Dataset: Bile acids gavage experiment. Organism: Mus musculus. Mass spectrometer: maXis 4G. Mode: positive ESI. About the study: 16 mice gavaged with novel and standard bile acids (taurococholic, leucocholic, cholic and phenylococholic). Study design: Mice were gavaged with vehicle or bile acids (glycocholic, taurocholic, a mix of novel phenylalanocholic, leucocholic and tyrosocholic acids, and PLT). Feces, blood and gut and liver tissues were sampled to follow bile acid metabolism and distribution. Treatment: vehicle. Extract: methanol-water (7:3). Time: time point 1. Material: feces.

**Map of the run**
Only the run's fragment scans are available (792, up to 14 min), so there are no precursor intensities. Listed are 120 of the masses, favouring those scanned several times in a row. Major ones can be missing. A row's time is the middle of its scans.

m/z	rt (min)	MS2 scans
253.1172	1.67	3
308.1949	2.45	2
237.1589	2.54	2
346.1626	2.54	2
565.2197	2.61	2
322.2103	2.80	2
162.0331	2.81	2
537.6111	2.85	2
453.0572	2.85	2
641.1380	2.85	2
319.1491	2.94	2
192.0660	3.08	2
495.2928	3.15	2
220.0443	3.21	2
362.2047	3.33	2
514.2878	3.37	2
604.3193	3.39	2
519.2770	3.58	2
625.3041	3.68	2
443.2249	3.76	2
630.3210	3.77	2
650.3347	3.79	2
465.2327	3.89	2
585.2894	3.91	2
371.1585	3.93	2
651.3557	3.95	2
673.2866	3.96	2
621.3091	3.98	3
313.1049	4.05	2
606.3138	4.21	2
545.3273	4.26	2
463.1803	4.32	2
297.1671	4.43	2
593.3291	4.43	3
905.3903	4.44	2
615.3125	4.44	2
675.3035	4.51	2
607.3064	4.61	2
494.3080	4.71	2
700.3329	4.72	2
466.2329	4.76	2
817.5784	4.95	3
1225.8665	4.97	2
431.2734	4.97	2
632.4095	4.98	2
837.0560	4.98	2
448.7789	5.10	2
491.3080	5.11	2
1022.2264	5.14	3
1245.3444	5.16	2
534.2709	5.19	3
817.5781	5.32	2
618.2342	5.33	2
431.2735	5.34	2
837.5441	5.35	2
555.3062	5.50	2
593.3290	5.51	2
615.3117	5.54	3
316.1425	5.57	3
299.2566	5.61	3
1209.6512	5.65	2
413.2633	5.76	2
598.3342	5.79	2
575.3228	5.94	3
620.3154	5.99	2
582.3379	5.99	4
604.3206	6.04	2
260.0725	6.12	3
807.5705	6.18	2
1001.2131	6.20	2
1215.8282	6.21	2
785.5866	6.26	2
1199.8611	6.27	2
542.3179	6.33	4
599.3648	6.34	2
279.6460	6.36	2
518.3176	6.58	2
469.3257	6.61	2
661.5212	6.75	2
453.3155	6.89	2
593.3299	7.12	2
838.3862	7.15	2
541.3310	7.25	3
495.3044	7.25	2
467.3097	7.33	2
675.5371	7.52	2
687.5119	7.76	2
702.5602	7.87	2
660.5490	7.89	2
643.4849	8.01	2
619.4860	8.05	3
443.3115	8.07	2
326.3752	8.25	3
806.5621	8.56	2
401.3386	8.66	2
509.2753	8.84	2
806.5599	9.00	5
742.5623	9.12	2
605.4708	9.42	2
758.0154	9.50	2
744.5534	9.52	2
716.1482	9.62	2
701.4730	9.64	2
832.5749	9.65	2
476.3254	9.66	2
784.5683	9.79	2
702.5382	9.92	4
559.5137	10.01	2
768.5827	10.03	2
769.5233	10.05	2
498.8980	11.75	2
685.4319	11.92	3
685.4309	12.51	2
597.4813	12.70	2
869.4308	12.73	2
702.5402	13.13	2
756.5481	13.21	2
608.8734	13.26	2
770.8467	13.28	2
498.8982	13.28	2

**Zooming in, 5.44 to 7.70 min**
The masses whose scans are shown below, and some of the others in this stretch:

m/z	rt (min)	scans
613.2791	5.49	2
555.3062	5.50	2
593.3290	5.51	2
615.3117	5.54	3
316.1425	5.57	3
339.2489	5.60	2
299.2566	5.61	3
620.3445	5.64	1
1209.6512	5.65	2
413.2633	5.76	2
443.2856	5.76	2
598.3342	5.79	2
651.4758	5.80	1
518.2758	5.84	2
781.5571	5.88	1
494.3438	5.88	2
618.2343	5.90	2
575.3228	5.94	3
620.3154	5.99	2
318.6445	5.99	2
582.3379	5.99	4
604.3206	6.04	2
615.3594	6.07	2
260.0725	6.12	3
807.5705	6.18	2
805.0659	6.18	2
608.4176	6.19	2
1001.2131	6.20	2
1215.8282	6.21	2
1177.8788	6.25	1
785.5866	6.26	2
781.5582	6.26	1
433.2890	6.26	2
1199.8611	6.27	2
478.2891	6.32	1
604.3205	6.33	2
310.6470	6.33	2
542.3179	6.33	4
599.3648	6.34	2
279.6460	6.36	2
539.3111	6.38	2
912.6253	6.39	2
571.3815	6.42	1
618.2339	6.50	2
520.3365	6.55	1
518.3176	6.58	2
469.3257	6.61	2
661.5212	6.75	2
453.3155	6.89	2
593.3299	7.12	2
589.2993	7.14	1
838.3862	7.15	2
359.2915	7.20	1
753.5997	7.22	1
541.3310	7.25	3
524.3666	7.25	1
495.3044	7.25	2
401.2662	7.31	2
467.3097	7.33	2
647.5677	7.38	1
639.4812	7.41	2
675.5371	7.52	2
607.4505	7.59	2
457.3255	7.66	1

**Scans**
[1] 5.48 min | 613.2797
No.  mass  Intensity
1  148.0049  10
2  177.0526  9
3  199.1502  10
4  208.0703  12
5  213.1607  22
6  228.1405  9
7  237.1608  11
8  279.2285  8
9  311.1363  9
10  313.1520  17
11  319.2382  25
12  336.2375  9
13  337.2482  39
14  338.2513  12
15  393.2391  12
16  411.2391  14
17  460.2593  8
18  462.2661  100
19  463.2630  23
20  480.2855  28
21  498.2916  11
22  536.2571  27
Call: C26H49N2O10S2+; most likely C26H45NO10S2 as [M+NH4]+. No structure assigned. (p = 0.75).
Peaks: 498.2916 = C23H48NO6S2+; 480.2855 = C23H46NO5S2+; 337.2482 = C19H33N2O3+; 319.2382 = C19H31N2O2+; 279.2285 = C13H31N2O4+; 237.1608 = C13H21N2O2+; 228.1405 = C12H22NOS+; 213.1607 = C11H21N2O2+; 177.0526 = C6H13N2S2+
Candidates for C26H45NO10S2 [M+NH4]+, with the chance of each: 3-Sulfocholyltaurine, CC(CCC(=O)NCCS(=O)(=O)O)C1CCC2C3C(O)CC4CC(OS(=O)(=O)O)CCC4(C)C3CC(O)C12C, p=21%; CC(CCC(=O)NCCS(=O)(=O)O)C1CCC2C3C(OS(=O)(=O)O)CC4CC(O)CCC4(C)C3CC(O)C12C, p=10%; CC(CCC(=O)NCCS(=O)(=O)O)C1CCC2C3C(OS(=O)(=O)O)C(O)C4CC(O)CCC4(C)C3CCC12C, p=4%; other, p=65%

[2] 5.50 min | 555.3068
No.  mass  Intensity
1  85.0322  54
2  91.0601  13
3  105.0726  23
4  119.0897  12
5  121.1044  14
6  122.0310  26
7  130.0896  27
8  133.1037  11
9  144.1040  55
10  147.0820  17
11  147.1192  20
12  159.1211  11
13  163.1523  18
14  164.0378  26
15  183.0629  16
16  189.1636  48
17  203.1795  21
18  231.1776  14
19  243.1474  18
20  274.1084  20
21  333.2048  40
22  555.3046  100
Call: Not annotated.

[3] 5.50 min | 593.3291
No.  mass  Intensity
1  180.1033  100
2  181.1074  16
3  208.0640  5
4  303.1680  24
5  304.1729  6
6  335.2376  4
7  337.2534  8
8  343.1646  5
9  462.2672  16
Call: C33H45N4O6+; most likely C33H44N4O6 as [M+H]+. No structure assigned. A better scan would help confirm this. (p = 0.79).
Peaks: 343.1646 = C19H23N2O4+; 337.2534 = C24H33O+; 335.2376 = C24H31O+; 303.1680 = C12H23N4O5+; 180.1033 = C10H14NO2+
Candidates for C33H44N4O6 [M+H]+, with the chance of each: Urobilinogen, CCC1=C(C)C(Cc2[nH]c(Cc3[nH]c(CC4NC(=O)C(C)=C4CC)c(C)c3CCC(=O)O)c(CCC(=O)O)c2C)NC1=O, p=34%; CCC1=C(C)C(Cc2[nH]c(Cc3[nH]c(CC4NC(=O)C(CC)=C4C)c(C)c3CCC(=O)O)c(CCC(=O)O)c2C)NC1=O, p=3%; other, p=63%

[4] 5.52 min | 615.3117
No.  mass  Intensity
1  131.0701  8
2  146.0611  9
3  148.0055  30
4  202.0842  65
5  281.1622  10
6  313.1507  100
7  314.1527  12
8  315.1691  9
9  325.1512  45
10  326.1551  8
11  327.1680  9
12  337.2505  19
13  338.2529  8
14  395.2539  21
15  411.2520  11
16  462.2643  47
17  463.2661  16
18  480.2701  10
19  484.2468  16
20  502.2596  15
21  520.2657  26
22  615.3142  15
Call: Comes out with scan 3, and the two masses fit one molecule, C33H44N4O6, as [M+H]+ there and [M+Na]+ here. Tentatively Urobilinogen, CCC1=C(C)C(Cc2[nH]c(Cc3[nH]c(CC4NC(=O)C(C)=C4CC)c(C)c3CCC(=O)O)c(CCC(=O)O)c2C)NC1=O (C33H44N4O6, [M+Na]+). (p = 0.69). Class: Tetrapyrroles and derivatives. A better scan would help confirm this.
Peaks: 615.3142 = C33H44N4NaO6+ (precursor); 520.2657 = C29H39NNaO6+ (C4H5N3 lost); 480.2701 = C27H39NNaO5+; 202.0842 = C10H13NNaO2+; 146.0611 = C9H8NO+; 131.0701 = C6H11O3+
Candidates for C33H44N4O6 [M+Na]+, with the chance of each: Urobilinogen, CCC1=C(C)C(Cc2[nH]c(Cc3[nH]c(CC4NC(=O)C(C)=C4CC)c(C)c3CCC(=O)O)c(CCC(=O)O)c2C)NC1=O, p=69%; CCC1=C(C)C(Cc2[nH]c(Cc3[nH]c(CC4NC(=O)C(CC)=C4C)c(C)c3CCC(=O)O)c(CCC(=O)O)c2C)NC1=O, p=7%; other, p=24%

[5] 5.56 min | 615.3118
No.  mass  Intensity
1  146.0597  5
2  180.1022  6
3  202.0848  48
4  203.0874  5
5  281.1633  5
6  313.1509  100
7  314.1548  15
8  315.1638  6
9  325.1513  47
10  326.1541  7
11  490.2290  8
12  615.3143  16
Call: Elutes with scan 3, and the two masses fit one molecule, C33H44N4O6, as [M+H]+ there and [M+Na]+ here. [M+Na]+ of C33H44N4O6, probably Urobilinogen, CCC1=C(C)C(Cc2[nH]c(Cc3[nH]c(CC4NC(=O)C(C)=C4CC)c(C)c3CCC(=O)O)c(CCC(=O)O)c2C)NC1=O. (p = 0.72). Class: Tetrapyrroles and derivatives.
Peaks: 615.3143 = C33H44N4NaO6+ (precursor); 490.2290 = C26H33N3NaO5+; 315.1638 = C11H24N4NaO5+; 202.0848 = C10H13NNaO2+; 180.1022 = C10H14NO2+; 146.0597 = C9H8NO+
Candidates for C33H44N4O6 [M+Na]+, with the chance of each: Urobilinogen, CCC1=C(C)C(Cc2[nH]c(Cc3[nH]c(CC4NC(=O)C(C)=C4CC)c(C)c3CCC(=O)O)c(CCC(=O)O)c2C)NC1=O, p=72%; CCC1=C(C)C(Cc2[nH]c(Cc3[nH]c(CC4NC(=O)C(CC)=C4C)c(C)c3CCC(=O)O)c(CCC(=O)O)c2C)NC1=O, p=8%; other, p=20%

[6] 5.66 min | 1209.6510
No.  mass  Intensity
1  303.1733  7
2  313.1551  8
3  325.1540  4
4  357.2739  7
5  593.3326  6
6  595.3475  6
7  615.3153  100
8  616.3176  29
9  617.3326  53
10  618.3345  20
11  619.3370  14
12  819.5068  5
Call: Ion formula probably C66H88N8NaO12+. The selected precursor is its M+2 isotope peak.

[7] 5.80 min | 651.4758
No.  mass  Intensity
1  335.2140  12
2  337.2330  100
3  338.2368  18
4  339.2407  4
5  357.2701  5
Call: Ion formula C36H68NaO8+; adduct and structure open. Another ion of the same compound would help confirm this. (p = 0.95).
Peaks: 337.2330 = C18H34NaO4+

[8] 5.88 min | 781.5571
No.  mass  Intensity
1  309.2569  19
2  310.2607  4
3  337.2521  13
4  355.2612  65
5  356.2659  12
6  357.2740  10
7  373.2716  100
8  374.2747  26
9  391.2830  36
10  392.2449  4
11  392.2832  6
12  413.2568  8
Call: Ion formula C48H77O8+; adduct and structure open. (p = 1.00). Class: Steroids and steroid derivatives.
Peaks: 413.2568 = C22H37O7+; 391.2830 = C24H39O4+; 373.2716 = C24H37O3+; 355.2612 = C24H35O2+; 337.2521 = C24H33O+; 309.2569 = C23H33+

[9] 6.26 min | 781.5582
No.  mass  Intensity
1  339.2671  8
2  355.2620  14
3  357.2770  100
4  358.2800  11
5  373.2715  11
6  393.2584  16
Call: Ion formula C48H77O8+; adduct and structure open. (p = 0.98). Class: Steroids and steroid derivatives.
Peaks: 393.2584 = C30H33+; 373.2715 = C24H37O3+; 357.2770 = C24H37O2+; 355.2620 = C24H35O2+; 339.2671 = C24H35O+
Candidates, with the chance of each: 7alpha-hydroxy-3-oxo-5beta-cholan-24-oate, CC(CCC(=O)O)C1CCC2C3C(O)CC4CC(=O)CCC4(C)C3CCC12C as [2M+H]+, p=10%; CC(CCC(=O)O)C1CCC2C3C(O)CC4CC(OC(=O)CCC(C)C5CCC6C7C(O)CC8CC(O)CCC8(C)C7CC(=O)C56C)CCC4(C)C3CCC12C as [M+H]+, p=5%; 12alpha-hydroxy-3-oxo-5beta-cholan-24-oate, CC(CCC(=O)O)C1CCC2C3CCC4CC(=O)CCC4(C)C3CC(O)C12C as [2M+H]+, p=4%; other, p=81%

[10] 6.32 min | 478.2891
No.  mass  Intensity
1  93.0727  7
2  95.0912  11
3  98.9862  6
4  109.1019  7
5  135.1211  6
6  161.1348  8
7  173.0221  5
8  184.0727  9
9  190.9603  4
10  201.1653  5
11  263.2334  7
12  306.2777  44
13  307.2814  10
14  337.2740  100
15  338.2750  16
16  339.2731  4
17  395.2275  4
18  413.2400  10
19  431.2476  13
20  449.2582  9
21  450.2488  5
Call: Ion formula C23H45NO7P+; adduct and structure open. (p = 0.99). Class: Glycerophospholipids.
Peaks: 337.2740 = C21H37O3+; 306.2777 = C20H36NO+; 201.1653 = C15H21+; 184.0727 = C5H15NO4P+; 173.0221 = C3H10O6P+; 109.1019 = C8H13+

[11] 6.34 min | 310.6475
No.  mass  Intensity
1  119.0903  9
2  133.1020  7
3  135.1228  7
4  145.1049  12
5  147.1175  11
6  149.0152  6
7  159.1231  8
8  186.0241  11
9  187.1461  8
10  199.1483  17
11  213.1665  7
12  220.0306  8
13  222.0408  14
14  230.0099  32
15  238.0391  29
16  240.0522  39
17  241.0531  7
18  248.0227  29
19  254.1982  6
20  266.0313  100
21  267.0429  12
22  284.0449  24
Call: No annotation.

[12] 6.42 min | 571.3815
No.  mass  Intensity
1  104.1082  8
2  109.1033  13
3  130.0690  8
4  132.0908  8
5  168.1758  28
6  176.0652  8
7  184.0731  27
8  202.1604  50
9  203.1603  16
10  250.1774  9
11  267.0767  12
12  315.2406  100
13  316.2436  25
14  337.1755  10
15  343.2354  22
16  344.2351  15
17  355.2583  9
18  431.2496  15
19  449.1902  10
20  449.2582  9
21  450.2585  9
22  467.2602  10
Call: Small ions: 168.1758 C11H22N+, 104.1082 C5H14NO+.

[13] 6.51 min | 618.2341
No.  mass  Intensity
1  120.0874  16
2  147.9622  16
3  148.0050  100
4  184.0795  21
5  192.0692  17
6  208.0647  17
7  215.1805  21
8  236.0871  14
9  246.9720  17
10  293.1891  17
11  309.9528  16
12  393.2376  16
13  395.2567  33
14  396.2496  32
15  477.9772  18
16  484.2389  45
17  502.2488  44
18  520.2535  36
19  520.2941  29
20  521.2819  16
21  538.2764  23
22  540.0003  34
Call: Ion formula probably C26H45NNaO10S2+. (p = 0.66). Class: Steroids and steroid derivatives.
Peaks: 538.2764 = C26H43NaO10+•; 521.2819 = C25H45O9S+ (CNNaOS lost); 236.0871 = C13H16O2S+•; 215.1805 = C16H23+; 208.0647 = C7H14NO4S+; 192.0692 = C7H14NO3S+; 184.0795 = C9H14NOS+; 148.0050 = C2H7NNaO3S+

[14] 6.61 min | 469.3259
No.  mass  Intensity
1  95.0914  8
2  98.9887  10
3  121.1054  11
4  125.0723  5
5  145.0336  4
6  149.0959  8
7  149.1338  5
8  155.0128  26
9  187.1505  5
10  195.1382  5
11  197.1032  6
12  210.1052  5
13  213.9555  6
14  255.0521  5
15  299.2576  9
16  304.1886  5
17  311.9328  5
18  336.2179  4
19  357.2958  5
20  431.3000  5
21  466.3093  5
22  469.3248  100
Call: Small ions: 149.1338 C11H17+, 125.0723 C6H9N2O+.

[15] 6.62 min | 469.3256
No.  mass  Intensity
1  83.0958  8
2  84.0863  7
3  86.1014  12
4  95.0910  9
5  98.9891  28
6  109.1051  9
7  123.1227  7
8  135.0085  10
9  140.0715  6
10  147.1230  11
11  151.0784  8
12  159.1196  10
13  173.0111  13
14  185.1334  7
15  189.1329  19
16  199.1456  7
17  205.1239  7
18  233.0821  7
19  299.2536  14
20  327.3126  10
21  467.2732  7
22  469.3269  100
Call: Small ions: 140.0715 C7H10NO2+.

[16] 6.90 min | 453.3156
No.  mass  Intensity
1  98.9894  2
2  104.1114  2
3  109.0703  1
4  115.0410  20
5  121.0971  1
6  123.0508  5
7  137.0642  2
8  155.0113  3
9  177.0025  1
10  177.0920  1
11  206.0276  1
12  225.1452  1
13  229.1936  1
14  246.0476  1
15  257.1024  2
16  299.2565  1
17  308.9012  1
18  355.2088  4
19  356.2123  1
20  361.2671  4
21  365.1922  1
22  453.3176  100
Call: Ion formula probably C24H46NaO6+. A better scan would help confirm this.

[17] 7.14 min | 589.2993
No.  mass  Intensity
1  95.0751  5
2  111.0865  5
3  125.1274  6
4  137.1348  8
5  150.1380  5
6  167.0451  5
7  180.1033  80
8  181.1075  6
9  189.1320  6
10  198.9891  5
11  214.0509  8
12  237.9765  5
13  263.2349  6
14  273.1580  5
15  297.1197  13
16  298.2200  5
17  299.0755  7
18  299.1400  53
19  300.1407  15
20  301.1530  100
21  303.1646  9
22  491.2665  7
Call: C33H41N4O6+; most likely C33H40N4O6 as [M+H]+. No structure assigned. (p = 0.93). Class: Tetrapyrroles and derivatives.
Peaks: 491.2665 = C28H35N4O4+ (C5H6O2 lost); 303.1646 = C12H23N4O5+; 299.1400 = C17H19N2O3+; 297.1197 = C12H17N4O5+; 263.2349 = C13H31N2O3+; 214.0509 = C12H8NO3+; 180.1033 = C10H14NO2+; 167.0451 = C7H7N2O3+

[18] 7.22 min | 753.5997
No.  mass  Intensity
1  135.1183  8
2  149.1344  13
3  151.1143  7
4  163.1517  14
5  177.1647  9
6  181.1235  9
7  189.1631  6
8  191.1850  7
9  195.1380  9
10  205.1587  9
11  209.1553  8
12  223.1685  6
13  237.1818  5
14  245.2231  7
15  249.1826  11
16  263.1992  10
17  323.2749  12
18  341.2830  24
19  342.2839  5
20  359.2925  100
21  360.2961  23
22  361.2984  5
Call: Ion formula C48H81O6+; adduct and structure open. (p = 1.00). Class: Steroids and steroid derivatives.
Peaks: 359.2925 = C24H39O2+; 341.2830 = C24H37O+; 323.2749 = C24H35+; 263.1992 = C17H27O2+; 223.1685 = C14H23O2+; 209.1553 = C13H21O2+; 205.1587 = C14H21O+; 195.1380 = C12H19O2+; 189.1631 = C14H21+; 181.1235 = C11H17O2+; 177.1647 = C13H21+; 135.1183 = C10H15+

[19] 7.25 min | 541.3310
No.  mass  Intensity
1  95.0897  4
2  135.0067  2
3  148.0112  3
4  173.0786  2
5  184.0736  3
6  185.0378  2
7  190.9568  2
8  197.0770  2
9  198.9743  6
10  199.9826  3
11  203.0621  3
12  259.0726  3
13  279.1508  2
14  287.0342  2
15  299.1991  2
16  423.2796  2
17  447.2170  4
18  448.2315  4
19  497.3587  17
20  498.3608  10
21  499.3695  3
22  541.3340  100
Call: Unassigned.

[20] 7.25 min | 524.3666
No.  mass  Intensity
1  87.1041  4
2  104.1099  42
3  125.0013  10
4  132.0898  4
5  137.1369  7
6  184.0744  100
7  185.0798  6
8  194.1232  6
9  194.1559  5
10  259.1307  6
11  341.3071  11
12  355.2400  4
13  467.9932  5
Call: Ion formula C26H55NO7P+; adduct and structure open. (p = 1.00). Class: Glycerophospholipids.
Peaks: 341.3071 = C21H41O3+; 259.1307 = C9H24O6P+; 184.0744 = C5H15NO4P+; 125.0013 = C2H6O4P+

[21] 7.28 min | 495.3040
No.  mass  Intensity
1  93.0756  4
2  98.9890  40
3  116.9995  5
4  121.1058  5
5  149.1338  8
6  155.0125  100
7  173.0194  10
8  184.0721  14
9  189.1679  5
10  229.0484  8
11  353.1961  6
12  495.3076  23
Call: Ion formula probably C24H48O8P+. A better scan would help confirm this. (p = 0.78).
Peaks: 495.3076 = C24H48O8P+ (precursor); 149.1338 = C11H17+

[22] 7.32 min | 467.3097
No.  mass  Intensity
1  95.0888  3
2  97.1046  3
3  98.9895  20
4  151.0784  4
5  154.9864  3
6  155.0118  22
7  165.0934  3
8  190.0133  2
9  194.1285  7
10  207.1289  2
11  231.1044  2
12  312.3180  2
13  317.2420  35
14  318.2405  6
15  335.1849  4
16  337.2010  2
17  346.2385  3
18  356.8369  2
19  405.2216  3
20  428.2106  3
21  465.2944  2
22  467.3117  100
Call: Ion formula probably C23H48O7P+. A better scan would help confirm this. (p = 0.72)

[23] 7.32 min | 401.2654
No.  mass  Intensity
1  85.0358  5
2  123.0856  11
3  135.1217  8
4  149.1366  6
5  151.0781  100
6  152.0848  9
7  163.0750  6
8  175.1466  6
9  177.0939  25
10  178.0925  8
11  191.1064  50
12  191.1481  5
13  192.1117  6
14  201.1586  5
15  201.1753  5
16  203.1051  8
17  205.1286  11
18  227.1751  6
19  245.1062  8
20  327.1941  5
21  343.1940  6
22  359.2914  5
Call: Ion formula probably C25H37O4+. Some main peaks are unassigned, so the spectrum may be mixed.

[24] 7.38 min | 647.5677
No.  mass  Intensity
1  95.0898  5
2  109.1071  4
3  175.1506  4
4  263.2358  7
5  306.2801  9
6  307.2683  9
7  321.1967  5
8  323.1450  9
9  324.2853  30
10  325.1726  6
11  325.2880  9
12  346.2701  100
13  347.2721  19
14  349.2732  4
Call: Ion formula probably C40H75N2O4+. A better scan would help confirm this. Some main peaks are unassigned, so the spectrum may be mixed.

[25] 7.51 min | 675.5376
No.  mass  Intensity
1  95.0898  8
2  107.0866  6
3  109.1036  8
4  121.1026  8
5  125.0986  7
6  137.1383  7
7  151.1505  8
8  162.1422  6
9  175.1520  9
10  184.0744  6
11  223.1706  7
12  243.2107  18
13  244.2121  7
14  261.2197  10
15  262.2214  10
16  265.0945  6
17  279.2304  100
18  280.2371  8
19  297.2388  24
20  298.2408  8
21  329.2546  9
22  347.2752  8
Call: Tentatively the lipid SM 32:1;O2 (C37H75N2O6P, [M+H]+). A better scan would help confirm this. (p = 0.63).
Peaks: 347.2752 = C26H35+; 265.0945 = C9H18N2O5P+; 243.2107 = C18H27+; 223.1706 = C14H23O2+; 184.0744 = C5H15NO4P+; 121.1026 = C9H13+; 107.0866 = C8H11+

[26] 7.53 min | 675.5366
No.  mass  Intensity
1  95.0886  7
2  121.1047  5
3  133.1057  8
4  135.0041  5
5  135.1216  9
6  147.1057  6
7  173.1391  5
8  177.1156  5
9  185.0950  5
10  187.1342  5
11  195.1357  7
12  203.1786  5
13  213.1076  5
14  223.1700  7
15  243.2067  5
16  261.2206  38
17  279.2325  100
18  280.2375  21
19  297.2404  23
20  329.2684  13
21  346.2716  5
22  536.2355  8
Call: Tentatively the lipid SM 32:1;O2 (C37H75N2O6P, [M+H]+). A better scan would help confirm this. (p = 0.57).
Peaks: 279.2325 = C18H31O2+; 261.2206 = C18H29O+; 243.2067 = C13H27N2O2+; 223.1700 = C14H23O2+; 203.1786 = C15H23+; 187.1342 = C10H19O3+

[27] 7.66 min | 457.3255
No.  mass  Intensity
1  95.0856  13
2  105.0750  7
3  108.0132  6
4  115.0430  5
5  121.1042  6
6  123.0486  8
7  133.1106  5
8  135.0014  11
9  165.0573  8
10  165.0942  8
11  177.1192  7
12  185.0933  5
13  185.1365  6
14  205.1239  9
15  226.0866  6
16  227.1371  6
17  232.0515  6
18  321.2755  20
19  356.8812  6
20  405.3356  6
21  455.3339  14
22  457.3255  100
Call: Ion formula probably C27H46NaO4+. Another ion of the same compound would help confirm this.

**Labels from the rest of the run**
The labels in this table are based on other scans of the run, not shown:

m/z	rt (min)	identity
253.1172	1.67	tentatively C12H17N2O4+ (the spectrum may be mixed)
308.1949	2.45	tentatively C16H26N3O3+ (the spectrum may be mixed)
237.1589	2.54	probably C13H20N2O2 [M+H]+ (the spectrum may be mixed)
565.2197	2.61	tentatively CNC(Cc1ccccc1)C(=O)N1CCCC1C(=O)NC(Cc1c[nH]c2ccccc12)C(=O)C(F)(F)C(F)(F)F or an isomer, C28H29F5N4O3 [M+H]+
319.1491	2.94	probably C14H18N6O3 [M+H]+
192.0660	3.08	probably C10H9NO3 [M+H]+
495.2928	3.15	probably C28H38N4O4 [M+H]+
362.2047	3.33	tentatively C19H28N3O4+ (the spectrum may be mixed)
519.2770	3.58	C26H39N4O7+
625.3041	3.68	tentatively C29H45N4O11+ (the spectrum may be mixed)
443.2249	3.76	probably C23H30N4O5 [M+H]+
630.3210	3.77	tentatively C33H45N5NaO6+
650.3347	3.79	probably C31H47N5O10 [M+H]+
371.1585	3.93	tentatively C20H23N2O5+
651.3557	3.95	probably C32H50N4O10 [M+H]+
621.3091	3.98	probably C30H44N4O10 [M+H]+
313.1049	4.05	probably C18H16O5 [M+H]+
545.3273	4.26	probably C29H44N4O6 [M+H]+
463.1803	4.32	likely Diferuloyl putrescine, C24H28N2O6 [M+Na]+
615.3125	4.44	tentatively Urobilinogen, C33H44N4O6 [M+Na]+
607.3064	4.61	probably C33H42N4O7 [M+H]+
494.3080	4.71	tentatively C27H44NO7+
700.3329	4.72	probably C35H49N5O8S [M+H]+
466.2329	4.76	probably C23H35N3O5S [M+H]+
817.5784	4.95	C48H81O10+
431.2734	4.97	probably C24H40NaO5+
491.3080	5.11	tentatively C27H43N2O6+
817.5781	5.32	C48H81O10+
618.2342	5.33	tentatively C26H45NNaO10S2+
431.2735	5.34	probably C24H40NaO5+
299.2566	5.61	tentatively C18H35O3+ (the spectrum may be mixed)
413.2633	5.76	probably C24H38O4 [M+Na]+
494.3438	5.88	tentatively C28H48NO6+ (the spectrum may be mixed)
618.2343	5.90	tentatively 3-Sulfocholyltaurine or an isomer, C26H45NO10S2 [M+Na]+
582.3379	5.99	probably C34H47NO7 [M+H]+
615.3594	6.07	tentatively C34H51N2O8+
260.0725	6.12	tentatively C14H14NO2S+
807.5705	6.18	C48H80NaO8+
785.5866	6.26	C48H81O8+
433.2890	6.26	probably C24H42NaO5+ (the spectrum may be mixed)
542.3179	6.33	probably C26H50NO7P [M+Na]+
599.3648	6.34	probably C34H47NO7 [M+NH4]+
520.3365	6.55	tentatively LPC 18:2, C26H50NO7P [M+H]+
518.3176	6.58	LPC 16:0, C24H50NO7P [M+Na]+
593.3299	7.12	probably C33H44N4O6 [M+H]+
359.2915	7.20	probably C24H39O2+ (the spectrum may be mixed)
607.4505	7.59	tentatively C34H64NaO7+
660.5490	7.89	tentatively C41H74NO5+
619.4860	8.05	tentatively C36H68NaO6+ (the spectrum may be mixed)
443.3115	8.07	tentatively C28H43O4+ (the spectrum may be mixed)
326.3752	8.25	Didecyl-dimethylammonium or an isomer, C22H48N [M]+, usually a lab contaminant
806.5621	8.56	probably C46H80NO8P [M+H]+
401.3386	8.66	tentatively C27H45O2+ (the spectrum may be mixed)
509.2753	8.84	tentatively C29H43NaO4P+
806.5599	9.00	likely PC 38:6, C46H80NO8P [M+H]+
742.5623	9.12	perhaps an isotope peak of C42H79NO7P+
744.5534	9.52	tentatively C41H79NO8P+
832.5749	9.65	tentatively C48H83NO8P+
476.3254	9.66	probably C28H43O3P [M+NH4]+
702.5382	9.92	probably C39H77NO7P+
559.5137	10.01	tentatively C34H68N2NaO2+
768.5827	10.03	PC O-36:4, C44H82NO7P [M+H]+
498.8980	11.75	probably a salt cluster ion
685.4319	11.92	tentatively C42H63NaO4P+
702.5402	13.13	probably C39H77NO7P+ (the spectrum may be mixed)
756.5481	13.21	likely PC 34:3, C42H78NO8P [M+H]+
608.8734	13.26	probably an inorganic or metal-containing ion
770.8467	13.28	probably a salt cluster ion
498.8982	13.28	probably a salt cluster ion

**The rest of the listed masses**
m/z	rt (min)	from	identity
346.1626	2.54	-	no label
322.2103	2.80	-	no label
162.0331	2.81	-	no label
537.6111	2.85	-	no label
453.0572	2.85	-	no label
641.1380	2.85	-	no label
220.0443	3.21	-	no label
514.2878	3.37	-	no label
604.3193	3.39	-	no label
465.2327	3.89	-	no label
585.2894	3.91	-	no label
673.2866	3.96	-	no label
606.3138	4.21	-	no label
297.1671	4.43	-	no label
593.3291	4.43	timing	probably [M+H]+ of the molecule that gives 615.3125 (tentatively Urobilinogen)
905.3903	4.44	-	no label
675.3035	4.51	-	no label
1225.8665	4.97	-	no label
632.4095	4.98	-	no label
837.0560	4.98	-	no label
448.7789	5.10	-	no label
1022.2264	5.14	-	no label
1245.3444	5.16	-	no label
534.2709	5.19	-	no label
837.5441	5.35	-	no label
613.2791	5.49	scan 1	probably C26H45NO10S2 [M+NH4]+
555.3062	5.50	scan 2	no label
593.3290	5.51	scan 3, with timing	probably [M+H]+ of the molecule that gives 615.3117 (likely Urobilinogen)
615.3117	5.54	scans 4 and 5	likely Urobilinogen, C33H44N4O6 [M+Na]+
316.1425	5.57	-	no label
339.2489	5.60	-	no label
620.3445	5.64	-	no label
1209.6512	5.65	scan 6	perhaps an isotope peak of C66H88N8NaO12+
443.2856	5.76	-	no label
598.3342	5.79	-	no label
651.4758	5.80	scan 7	probably C36H68NaO8+
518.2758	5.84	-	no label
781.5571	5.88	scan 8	C48H77O8+
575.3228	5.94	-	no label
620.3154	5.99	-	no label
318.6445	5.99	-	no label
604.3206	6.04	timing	probably [M+Na]+ of the molecule that gives 582.3379 (C34H47NO7)
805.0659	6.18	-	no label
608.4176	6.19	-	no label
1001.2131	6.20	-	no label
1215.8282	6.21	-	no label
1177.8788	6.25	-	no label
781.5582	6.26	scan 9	C48H77O8+
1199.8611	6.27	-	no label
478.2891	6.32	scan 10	C23H45NO7P+
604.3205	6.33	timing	probably [M+Na]+ of the molecule that gives 599.3648 (C34H47NO7)
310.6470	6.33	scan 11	no label
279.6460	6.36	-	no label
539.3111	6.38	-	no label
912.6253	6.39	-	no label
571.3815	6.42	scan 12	no label
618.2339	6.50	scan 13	tentatively C26H45NNaO10S2+
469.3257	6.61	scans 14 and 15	no label
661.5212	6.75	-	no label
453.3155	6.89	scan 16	tentatively C24H46NaO6+
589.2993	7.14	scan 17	probably C33H40N4O6 [M+H]+
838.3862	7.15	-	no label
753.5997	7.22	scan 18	C48H81O6+
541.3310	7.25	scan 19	no label
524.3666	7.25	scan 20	C26H55NO7P+
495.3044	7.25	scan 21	tentatively C24H48O8P+
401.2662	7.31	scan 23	tentatively C25H37O4+ (the spectrum may be mixed)
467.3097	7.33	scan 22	tentatively C23H48O7P+
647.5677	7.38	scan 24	tentatively C40H75N2O4+ (the spectrum may be mixed)
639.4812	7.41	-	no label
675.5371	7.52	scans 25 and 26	tentatively SM 32:1;O2, C37H75N2O6P [M+H]+
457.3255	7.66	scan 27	tentatively C27H46NaO4+
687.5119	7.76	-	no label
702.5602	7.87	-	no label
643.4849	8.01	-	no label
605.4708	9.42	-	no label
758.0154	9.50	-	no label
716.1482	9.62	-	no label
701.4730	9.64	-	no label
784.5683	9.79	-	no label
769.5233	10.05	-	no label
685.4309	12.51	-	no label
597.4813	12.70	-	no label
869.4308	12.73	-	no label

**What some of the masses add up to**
- At 4.44 min, 2 masses probably come from one molecule, tentatively Urobilinogen (C33H44N4O6): 615.3125 [M+Na]+ and 593.3291 [M+H]+.
- At 5.54 min, 2 masses probably come from one molecule, likely Urobilinogen (C33H44N4O6): 615.3117 [M+Na]+ and 593.3290 [M+H]+.
- At 5.99 min, 2 masses probably come from one molecule, C34H47NO7: 582.3379 [M+H]+ and 604.3206 [M+Na]+.
- At 6.34 min, 2 masses probably come from one molecule, C34H47NO7: 599.3648 [M+NH4]+ and 604.3205 [M+Na]+.